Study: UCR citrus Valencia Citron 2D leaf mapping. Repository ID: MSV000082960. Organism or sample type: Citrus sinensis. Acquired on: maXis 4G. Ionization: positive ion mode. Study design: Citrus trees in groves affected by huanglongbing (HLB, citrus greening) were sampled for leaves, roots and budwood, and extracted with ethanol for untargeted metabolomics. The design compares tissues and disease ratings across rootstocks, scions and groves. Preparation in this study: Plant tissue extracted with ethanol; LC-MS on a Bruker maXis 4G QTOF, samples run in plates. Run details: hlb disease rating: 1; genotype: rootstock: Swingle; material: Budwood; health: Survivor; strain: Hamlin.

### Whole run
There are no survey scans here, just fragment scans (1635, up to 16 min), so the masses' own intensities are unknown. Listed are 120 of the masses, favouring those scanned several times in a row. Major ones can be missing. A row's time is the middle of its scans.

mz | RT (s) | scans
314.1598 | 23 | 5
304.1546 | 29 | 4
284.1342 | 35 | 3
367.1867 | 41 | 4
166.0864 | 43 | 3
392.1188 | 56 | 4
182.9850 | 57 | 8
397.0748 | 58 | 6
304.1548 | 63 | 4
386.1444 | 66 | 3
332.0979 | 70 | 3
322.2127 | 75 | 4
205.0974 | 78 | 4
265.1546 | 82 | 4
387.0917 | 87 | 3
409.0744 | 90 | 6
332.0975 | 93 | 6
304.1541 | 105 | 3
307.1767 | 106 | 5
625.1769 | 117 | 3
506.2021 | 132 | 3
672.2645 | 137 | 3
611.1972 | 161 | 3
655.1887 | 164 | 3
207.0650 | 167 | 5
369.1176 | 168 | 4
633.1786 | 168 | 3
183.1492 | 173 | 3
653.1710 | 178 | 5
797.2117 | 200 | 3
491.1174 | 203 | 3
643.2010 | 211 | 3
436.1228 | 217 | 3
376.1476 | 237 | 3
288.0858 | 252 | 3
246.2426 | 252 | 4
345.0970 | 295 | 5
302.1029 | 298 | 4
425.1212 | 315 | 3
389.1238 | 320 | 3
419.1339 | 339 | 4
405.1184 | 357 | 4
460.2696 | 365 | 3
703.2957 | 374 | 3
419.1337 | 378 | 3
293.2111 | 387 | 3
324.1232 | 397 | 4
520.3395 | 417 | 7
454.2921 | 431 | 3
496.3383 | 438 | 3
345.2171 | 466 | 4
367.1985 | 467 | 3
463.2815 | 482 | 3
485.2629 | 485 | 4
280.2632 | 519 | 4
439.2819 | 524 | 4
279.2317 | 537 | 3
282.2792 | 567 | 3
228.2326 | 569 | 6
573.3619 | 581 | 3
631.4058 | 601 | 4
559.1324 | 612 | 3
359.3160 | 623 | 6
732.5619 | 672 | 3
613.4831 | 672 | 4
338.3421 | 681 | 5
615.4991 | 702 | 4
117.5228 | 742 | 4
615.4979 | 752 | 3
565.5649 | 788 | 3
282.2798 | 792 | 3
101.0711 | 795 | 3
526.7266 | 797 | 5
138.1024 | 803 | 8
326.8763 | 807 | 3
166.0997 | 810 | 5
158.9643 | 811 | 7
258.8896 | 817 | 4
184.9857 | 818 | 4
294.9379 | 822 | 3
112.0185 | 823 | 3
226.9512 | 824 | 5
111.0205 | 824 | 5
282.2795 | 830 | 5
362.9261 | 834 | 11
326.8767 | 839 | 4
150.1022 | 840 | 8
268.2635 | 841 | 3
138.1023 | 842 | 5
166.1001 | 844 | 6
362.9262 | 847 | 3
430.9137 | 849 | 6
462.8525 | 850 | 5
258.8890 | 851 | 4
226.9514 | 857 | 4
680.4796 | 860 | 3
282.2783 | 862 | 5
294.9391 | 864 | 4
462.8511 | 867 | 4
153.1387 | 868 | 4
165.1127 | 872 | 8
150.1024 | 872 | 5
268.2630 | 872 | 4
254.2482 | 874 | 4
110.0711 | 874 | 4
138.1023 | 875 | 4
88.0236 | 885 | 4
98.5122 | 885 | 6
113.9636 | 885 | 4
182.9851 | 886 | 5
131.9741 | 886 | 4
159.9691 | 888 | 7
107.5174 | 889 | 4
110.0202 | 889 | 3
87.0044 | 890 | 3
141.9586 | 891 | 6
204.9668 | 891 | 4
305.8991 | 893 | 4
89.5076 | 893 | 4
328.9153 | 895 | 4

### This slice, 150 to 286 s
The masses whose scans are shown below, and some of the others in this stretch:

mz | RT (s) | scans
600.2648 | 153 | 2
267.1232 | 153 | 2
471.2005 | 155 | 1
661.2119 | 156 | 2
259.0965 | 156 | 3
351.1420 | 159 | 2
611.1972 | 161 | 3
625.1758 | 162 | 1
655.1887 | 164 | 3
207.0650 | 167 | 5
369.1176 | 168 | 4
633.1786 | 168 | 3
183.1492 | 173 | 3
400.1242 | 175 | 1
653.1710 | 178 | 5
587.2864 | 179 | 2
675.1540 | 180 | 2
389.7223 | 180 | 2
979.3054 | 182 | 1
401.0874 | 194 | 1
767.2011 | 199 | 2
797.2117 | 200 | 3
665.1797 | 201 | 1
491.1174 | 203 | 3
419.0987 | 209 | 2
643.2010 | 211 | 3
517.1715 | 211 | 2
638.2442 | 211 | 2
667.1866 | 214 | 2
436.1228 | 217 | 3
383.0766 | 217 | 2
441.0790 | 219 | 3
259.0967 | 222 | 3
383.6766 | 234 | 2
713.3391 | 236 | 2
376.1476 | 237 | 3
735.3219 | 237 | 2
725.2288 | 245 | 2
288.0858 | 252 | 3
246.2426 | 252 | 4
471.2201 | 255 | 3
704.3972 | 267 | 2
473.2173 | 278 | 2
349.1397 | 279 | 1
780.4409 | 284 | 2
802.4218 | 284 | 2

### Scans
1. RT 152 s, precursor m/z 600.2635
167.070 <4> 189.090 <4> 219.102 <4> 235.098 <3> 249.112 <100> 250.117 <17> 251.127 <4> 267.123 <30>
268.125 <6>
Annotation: Tentative: Lyoniresinol 9'-glucoside (C28H38O13, [M+NH4]+), COc1cc(C2c3c(cc(OC)c(O)c3OC)CC(CO)C2COC2OC(CO)C(O)C(O)C2O)cc(OC)c1O, or a close isomer. Ambiguous: COc1cc(C2c3cc(OC)c(OC4OC(CO)C(O)C(O)C4O)c(OC)c3CC(CO)C2CO)cc(OC)c1O fits too. Class: Lignan glycosides.
Annotated peaks: 267.123 C14H19O5+; 251.127 C14H19O4+; 249.112 C14H17O4+; 219.102 C13H15O3+; 189.090 C12H13O2+; 167.070 C9H11O3+

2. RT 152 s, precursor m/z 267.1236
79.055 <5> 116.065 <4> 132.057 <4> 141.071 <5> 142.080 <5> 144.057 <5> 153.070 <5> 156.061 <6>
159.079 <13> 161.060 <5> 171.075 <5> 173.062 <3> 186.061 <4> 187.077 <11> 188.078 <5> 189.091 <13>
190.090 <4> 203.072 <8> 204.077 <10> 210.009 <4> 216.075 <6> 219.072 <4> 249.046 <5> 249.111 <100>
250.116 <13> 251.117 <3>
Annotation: Tentative composition C14H19O5+. Possibly formed in the source. (p = 0.60).
Annotated peaks: 249.111 C14H17O4+ (H2O lost); 203.072 C12H11O3+; 189.091 C12H13O2+ (C2H6O3 lost); 187.077 C12H11O2+; 161.060 C10H9O2+ (C4H10O3 lost); 153.070 C12H9+; 141.071 C11H9+; 79.055 C6H7+ (C8H12O5 lost)

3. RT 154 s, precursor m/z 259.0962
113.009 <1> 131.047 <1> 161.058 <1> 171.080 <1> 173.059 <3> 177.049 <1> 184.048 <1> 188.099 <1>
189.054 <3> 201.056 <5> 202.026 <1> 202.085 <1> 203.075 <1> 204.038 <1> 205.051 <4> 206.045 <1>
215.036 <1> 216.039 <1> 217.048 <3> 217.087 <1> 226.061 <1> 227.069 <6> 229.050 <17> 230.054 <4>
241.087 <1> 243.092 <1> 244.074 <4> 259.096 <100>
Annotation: The ion is C15H15O4+. (p = 1.00).
Annotated peaks: 259.096 C15H15O4+ (precursor); 241.087 C15H13O3+ (H2O lost); 229.050 C13H9O4+ (C2H6 lost); 227.069 C14H11O3+ (CH4O lost); 217.087 C13H13O3+ (C2H2O lost); 217.048 C12H9O4+ (C3H6 lost); 201.056 C12H9O3+ (C3H6O lost); 189.054 C11H9O3+ (C4H6O lost); 173.059 C11H9O2+ (C4H6O2 lost); 171.080 C12H11O+ (C3H4O3 lost)

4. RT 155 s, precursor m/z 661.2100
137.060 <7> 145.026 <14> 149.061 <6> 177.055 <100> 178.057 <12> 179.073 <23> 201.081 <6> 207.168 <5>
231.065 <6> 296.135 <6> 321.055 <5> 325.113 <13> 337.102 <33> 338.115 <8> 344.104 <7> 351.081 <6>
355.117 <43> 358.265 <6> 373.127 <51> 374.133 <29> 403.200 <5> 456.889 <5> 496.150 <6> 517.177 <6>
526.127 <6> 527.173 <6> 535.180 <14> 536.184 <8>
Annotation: The ion is C32H37O15+. (p = 0.98).
Annotated peaks: 535.180 C26H31O12+ (C6H6O3 lost); 373.127 C20H21O7+; 355.117 C20H19O6+; 325.113 C12H21O10+; 231.065 C13H11O4+; 177.055 C10H9O3+; 149.061 C9H9O2+; 137.060 C8H9O2+

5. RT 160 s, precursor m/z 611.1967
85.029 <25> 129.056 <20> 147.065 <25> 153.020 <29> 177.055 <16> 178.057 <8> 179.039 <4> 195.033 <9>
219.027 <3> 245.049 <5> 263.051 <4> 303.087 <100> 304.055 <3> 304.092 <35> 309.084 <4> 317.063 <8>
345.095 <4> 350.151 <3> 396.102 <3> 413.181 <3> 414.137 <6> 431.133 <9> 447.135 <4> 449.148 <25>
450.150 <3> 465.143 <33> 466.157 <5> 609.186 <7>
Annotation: Level 3: C28H34O15 | [M+H]+ | Hesperidin or isomer | COc1ccc(C2CC(=O)c3c(O)cc(OC4OC(COC5OC(C)C(O)C(O)C5O)C(O)C(O)C4O)cc3O2)cc1O The isomer 7-[(2-O-alpha-L-Rhamnopyranosyl-beta-D-glucopyranosyl)oxy]-4',5-dihydroxy-3'-methoxyflavanone (COc1cc(C2CC(=O)c3c(O)cc(OC4OC(CO)C(O)C(O)C4OC4OC(C)C(O)C(O)C4O)cc3O2)ccc1O) fits about as well. Class: Phenylpropanoids and polyketides > Flavonoids.
Annotated peaks: 465.143 C22H25O11+ (C6H10O4 lost); 431.133 C22H23O9+ (C6H12O6 lost); 345.095 C18H17O7+; 303.087 C16H15O6+; 245.049 C6H13O10+; 219.027 C11H7O5+; 177.055 C10H9O3+; 153.020 C7H5O4+; 147.065 C6H11O4+; 129.056 C6H9O3+; 85.029 C4H5O2+

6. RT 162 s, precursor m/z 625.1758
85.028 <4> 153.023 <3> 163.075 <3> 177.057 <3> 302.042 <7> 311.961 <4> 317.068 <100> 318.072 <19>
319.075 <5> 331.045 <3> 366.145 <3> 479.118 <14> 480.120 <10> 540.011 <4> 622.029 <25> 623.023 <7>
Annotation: Level 3: C28H32O16 | [M+H]+ | isorhamnetin-3-O-rutinoside or isomer | COc1cc(-c2oc3cc(O)cc(O)c3c(=O)c2OC2OC(COC3OC(C)C(O)C(O)C3O)C(O)C(O)C2O)ccc1O The spectrum does not separate it from Isorhamnetin 3-O-neohesperidoside (COc1cc(-c2oc3cc(O)cc(O)c3c(=O)c2OC2OC(CO)C(O)C(O)C2OC2OC(C)C(O)C(O)C2O)ccc1O). Compound class: Phenylpropanoids and polyketides / Flavonoids.
Annotated peaks: 479.118 C22H23O12+ (C6H10O4 lost); 317.068 C16H13O7+

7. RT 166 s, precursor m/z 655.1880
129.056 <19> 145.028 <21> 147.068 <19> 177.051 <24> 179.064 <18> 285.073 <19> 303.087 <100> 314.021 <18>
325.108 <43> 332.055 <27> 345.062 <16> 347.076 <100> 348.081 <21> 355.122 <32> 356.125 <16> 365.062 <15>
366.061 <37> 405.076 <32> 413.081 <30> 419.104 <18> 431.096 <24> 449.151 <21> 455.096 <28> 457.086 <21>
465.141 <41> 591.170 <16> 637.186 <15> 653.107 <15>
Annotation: The ion is C29H35O17+. (p = 1.00).
Annotated peaks: 591.170 C28H31O14+ (CH2O2 + H2O lost); 457.086 C15H21O16+ (C14H14O lost); 431.096 C21H19O10+; 419.104 C13H23O15+; 355.122 C13H23O11+; 347.076 C17H15O8+; 345.062 C17H13O8+; 325.108 C19H17O5+; 303.087 C16H15O6+; 285.073 C16H13O5+; 145.028 C9H5O2+; 129.056 C6H9O3+

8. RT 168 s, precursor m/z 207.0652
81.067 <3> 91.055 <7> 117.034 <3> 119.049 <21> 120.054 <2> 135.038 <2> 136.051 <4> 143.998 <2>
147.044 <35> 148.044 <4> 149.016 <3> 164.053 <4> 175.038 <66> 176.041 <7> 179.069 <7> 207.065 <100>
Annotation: The ion is C11H11O4+. (p = 1.00). Likely class: Cinnamic acids and derivatives.
Annotated peaks: 207.065 C11H11O4+ (precursor); 179.069 C10H11O3+ (CO lost); 175.038 C10H7O3+ (CH4O lost); 147.044 C9H7O2+ (C2H4O2 lost); 119.049 C8H7O+ (C3H4O3 lost); 117.034 C8H5O+ (C3H6O3 lost); 91.055 C7H7+ (C4H4O4 lost)

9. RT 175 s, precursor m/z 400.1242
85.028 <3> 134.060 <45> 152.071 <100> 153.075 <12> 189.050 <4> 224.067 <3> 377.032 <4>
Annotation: Ion C17H22NO10+, likely [M+H]+ of C17H21NO10; structure open. (p = 0.93).
Annotated peaks: 152.071 C8H10NO2+; 134.060 C8H8NO+
Structure candidates for C17H21NO10 [M+H]+, most likely first: CNc1ccccc1C(=O)OC1OC(COC(=O)CC(=O)O)C(O)C(O)C1O (in silico) 14%; not listed 86%

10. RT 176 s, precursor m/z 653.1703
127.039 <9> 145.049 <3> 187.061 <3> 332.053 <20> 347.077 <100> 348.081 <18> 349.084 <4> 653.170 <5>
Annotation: Level 3: related to the [M+H]+ ion of Spinacetin 3-gentiobioside, COc1cc(-c2oc3cc(O)c(OC)c(O)c3c(=O)c2OC2OC(COC3OC(CO)C(O)C(O)C3O)C(O)C(O)C2O)ccc1O, with -H2O (-18.0106 Da). That gives C29H33O17+. Most simply water lost: an anhydro form, or an in-source dehydration ion of the same compound, position undetermined. The formula is firmer than the structure.
Annotated peaks: 653.170 C29H33O17+ (precursor); 347.077 C17H15O8+; 145.049 C6H9O4+; 127.039 C6H7O3+

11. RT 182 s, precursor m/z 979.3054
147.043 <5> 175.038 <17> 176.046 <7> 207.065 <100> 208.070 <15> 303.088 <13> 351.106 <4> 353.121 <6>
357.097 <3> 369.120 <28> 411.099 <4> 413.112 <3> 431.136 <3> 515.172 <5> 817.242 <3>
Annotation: Ion C45H55O24+, likely [M+H]+ of C45H54O24; structure open. (p = 0.95).
Annotated peaks: 369.120 C17H21O9+; 353.121 C17H21O8+; 351.106 C17H19O8+; 303.088 C16H15O6+; 207.065 C11H11O4+; 175.038 C10H7O3+; 147.043 C9H7O2+

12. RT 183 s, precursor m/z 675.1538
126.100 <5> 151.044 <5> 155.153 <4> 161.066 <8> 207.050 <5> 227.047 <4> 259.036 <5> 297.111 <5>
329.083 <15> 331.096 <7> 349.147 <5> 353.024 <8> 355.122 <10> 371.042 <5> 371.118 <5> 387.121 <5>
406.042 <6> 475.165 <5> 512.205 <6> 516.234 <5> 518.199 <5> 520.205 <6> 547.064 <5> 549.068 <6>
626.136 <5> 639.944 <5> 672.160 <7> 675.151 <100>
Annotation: Tentative composition C29H32NaO17+.

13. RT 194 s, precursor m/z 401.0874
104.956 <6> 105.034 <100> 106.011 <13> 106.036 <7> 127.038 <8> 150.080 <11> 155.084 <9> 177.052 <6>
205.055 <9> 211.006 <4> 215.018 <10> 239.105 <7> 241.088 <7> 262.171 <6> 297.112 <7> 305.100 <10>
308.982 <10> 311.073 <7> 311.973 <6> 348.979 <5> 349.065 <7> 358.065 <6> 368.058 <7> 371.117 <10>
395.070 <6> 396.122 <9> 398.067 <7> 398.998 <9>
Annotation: The ion is C20H17O9+. Another ion of the same compound would help confirm this. (p = 0.93).
Annotated peaks: 239.105 C16H15O2+ (C4H2O7 lost); 215.018 C8H7O7+ (C12H10O2 lost); 127.038 C6H7O3+; 105.034 C7H5O+

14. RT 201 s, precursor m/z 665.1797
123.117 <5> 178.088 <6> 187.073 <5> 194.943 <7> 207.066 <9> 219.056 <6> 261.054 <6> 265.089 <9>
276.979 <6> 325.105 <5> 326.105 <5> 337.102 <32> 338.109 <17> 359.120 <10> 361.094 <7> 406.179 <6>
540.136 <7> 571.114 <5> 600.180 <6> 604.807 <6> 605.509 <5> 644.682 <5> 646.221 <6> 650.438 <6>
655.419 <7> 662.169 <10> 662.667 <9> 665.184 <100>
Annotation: The ion is C32H34NaO14+. Another ion of the same compound would help confirm this. (p = 0.94).
Annotated peaks: 665.184 C32H34NaO14+ (precursor); 361.094 C18H17O8+; 359.120 C12H23O12+; 276.979 C6H6NaO11+; 207.066 C11H11O4+; 187.073 C10H12NaO2+; 123.117 C9H15+

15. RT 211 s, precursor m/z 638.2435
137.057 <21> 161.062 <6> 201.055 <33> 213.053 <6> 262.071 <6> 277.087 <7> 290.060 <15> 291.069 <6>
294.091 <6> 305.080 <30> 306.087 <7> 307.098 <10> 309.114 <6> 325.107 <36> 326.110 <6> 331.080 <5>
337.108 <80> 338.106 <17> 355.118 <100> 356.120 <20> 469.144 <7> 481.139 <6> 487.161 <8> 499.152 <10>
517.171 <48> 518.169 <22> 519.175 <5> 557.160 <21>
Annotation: The ion is C30H40NO14+. (p = 1.00). Likely class: 2-arylbenzofuran flavonoids.
Annotated peaks: 518.169 C25H28NO11+ (C5H12O3 lost); 517.171 C26H29O11+ (C4H11NO3 lost); 487.161 C25H27O10+ (C5H13NO4 lost); 355.118 C20H19O6+; 338.106 C12H20NO10+; 337.108 C20H17O5+; 331.080 C17H15O7+; 325.107 C19H17O5+; 309.114 C19H17O4+; 307.098 C19H15O4+; 305.080 C19H13O4+; 294.091 C21H12NO+; 277.087 C18H13O3+; 262.071 C13H12NO5+; 213.053 C13H9O3+; 201.055 C12H9O3+

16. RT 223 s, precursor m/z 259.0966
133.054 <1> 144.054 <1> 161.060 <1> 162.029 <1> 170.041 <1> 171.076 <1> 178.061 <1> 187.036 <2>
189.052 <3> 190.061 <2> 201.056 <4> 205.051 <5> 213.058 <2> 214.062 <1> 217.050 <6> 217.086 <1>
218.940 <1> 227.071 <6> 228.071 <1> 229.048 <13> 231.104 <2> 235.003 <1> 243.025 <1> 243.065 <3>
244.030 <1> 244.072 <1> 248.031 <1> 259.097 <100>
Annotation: The ion is C15H15O4+. (p = 1.00).
Annotated peaks: 259.097 C15H15O4+ (precursor); 243.065 C14H11O4+ (CH4 lost); 231.104 C14H15O3+ (CO lost); 229.048 C13H9O4+ (C2H6 lost); 227.071 C14H11O3+ (CH4O lost); 217.086 C13H13O3+ (C2H2O lost); 217.050 C12H9O4+ (C3H6 lost); 205.051 C11H9O4+ (C4H6 lost); 201.056 C12H9O3+ (C3H6O lost); 161.060 C10H9O2+ (C5H6O2 lost)

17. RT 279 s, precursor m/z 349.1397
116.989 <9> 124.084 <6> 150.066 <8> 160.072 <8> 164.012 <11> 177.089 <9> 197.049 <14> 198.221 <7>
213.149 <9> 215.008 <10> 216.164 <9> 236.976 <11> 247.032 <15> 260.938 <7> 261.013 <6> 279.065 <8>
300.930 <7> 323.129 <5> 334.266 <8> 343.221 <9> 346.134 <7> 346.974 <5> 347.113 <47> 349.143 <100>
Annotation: Tentative composition C20H22NaO4+. Another ion of the same compound would help confirm this.

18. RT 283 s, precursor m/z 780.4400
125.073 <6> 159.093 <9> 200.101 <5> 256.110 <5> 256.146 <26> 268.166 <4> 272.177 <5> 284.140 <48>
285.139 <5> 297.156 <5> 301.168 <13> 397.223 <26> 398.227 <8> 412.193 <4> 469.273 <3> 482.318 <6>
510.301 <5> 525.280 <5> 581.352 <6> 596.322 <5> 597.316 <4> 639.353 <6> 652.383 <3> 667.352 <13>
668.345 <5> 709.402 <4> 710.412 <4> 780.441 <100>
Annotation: Ion C39H58N9O8+, likely [M+H]+ of C39H57N9O8; structure open. (p = 0.95). Likely class: Carboxylic acids and derivatives.
Annotated peaks: 780.441 C39H58N9O8+ (precursor); 709.402 C36H53N8O7+ (C3H5NO lost); 667.352 C33H47N8O7+ (C6H11NO lost); 268.166 C13H22N3O3+; 159.093 C10H11N2+

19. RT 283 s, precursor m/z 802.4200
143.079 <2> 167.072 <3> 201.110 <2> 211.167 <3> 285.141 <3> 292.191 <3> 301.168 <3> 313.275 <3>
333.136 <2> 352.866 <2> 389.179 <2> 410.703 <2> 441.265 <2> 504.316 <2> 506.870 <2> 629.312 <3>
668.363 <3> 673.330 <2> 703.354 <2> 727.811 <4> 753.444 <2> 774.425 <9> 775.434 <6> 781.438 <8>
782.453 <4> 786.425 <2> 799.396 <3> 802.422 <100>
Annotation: Elutes with scan 18, and together they fit one molecule, C39H57N9O8, as [M+H]+ there and [M+Na]+ here. The ion is then C39H57N9NaO8+.
Annotated peaks: 802.422 C39H57N9NaO8+ (precursor); 774.425 C38H57N9NaO7+ (CO lost); 313.275 C19H37O3+; 292.191 C17H26NO3+

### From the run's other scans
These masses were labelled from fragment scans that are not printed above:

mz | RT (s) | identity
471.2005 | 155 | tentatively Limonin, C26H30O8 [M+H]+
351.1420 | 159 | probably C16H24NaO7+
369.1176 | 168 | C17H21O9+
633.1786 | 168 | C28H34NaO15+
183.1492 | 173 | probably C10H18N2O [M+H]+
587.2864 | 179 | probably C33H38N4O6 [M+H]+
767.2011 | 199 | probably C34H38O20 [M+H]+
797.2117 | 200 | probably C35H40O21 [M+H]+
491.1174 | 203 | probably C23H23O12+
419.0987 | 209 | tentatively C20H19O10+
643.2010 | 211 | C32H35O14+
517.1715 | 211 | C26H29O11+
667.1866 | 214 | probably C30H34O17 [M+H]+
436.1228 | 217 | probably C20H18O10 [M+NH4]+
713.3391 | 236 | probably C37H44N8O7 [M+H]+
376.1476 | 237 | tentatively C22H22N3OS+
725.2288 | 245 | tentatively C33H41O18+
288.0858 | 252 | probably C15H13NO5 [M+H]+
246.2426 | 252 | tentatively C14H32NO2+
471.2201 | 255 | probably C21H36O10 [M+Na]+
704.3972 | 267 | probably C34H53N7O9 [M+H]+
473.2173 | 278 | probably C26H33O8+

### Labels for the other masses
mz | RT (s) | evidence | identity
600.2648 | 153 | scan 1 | tentatively Lyoniresinol 9'-glucoside or an isomer, C28H38O13 [M+NH4]+
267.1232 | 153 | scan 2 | tentatively C14H19O5+
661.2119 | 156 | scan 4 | C32H37O15+
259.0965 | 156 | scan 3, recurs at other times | C15H15O4+ (perhaps background, or a peak's tail)
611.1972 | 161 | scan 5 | tentatively Hesperidin or an isomer, C28H34O15 [M+H]+
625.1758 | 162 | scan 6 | tentatively isorhamnetin-3-O-rutinoside or an isomer, C28H32O16 [M+H]+
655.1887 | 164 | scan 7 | C29H35O17+
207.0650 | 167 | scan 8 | C11H11O4+
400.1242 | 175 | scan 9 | probably C17H21NO10 [M+H]+
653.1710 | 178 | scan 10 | C29H33O17+
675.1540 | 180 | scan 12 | tentatively C29H32NaO17+
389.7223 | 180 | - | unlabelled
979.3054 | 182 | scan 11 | probably C45H54O24 [M+H]+
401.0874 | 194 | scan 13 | probably C20H17O9+
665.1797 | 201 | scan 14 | probably C32H34NaO14+
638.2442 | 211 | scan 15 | C30H40NO14+
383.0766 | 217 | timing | probably [M+H-2H2O]+ of the molecule that gives 436.1228 (C20H18O10)
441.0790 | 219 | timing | probably [M+Na]+ of the molecule that gives 436.1228 (C20H18O10)
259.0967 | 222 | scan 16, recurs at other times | C15H15O4+ (perhaps background, or a peak's tail)
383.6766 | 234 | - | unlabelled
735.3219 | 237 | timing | probably [M+Na]+ of the molecule that gives 713.3391 (C37H44N8O7)
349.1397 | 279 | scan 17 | tentatively C20H22NaO4+
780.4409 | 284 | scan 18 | probably C39H57N9O8 [M+H]+
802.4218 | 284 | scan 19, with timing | probably [M+Na]+ of the molecule that gives 780.4409 (C39H57N9O8)

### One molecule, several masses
- At 217 s, 3 masses probably come from one molecule, C20H18O10: 436.1228 [M+NH4]+, 441.0790 [M+Na]+ and 383.0766 [M+H-2H2O]+.
- At 236 s, 2 masses probably come from one molecule, C37H44N8O7: 713.3391 [M+H]+ and 735.3219 [M+Na]+.
- At 284 s, 2 masses probably come from one molecule, C39H57N9O8: 780.4409 [M+H]+ and 802.4218 [M+Na]+.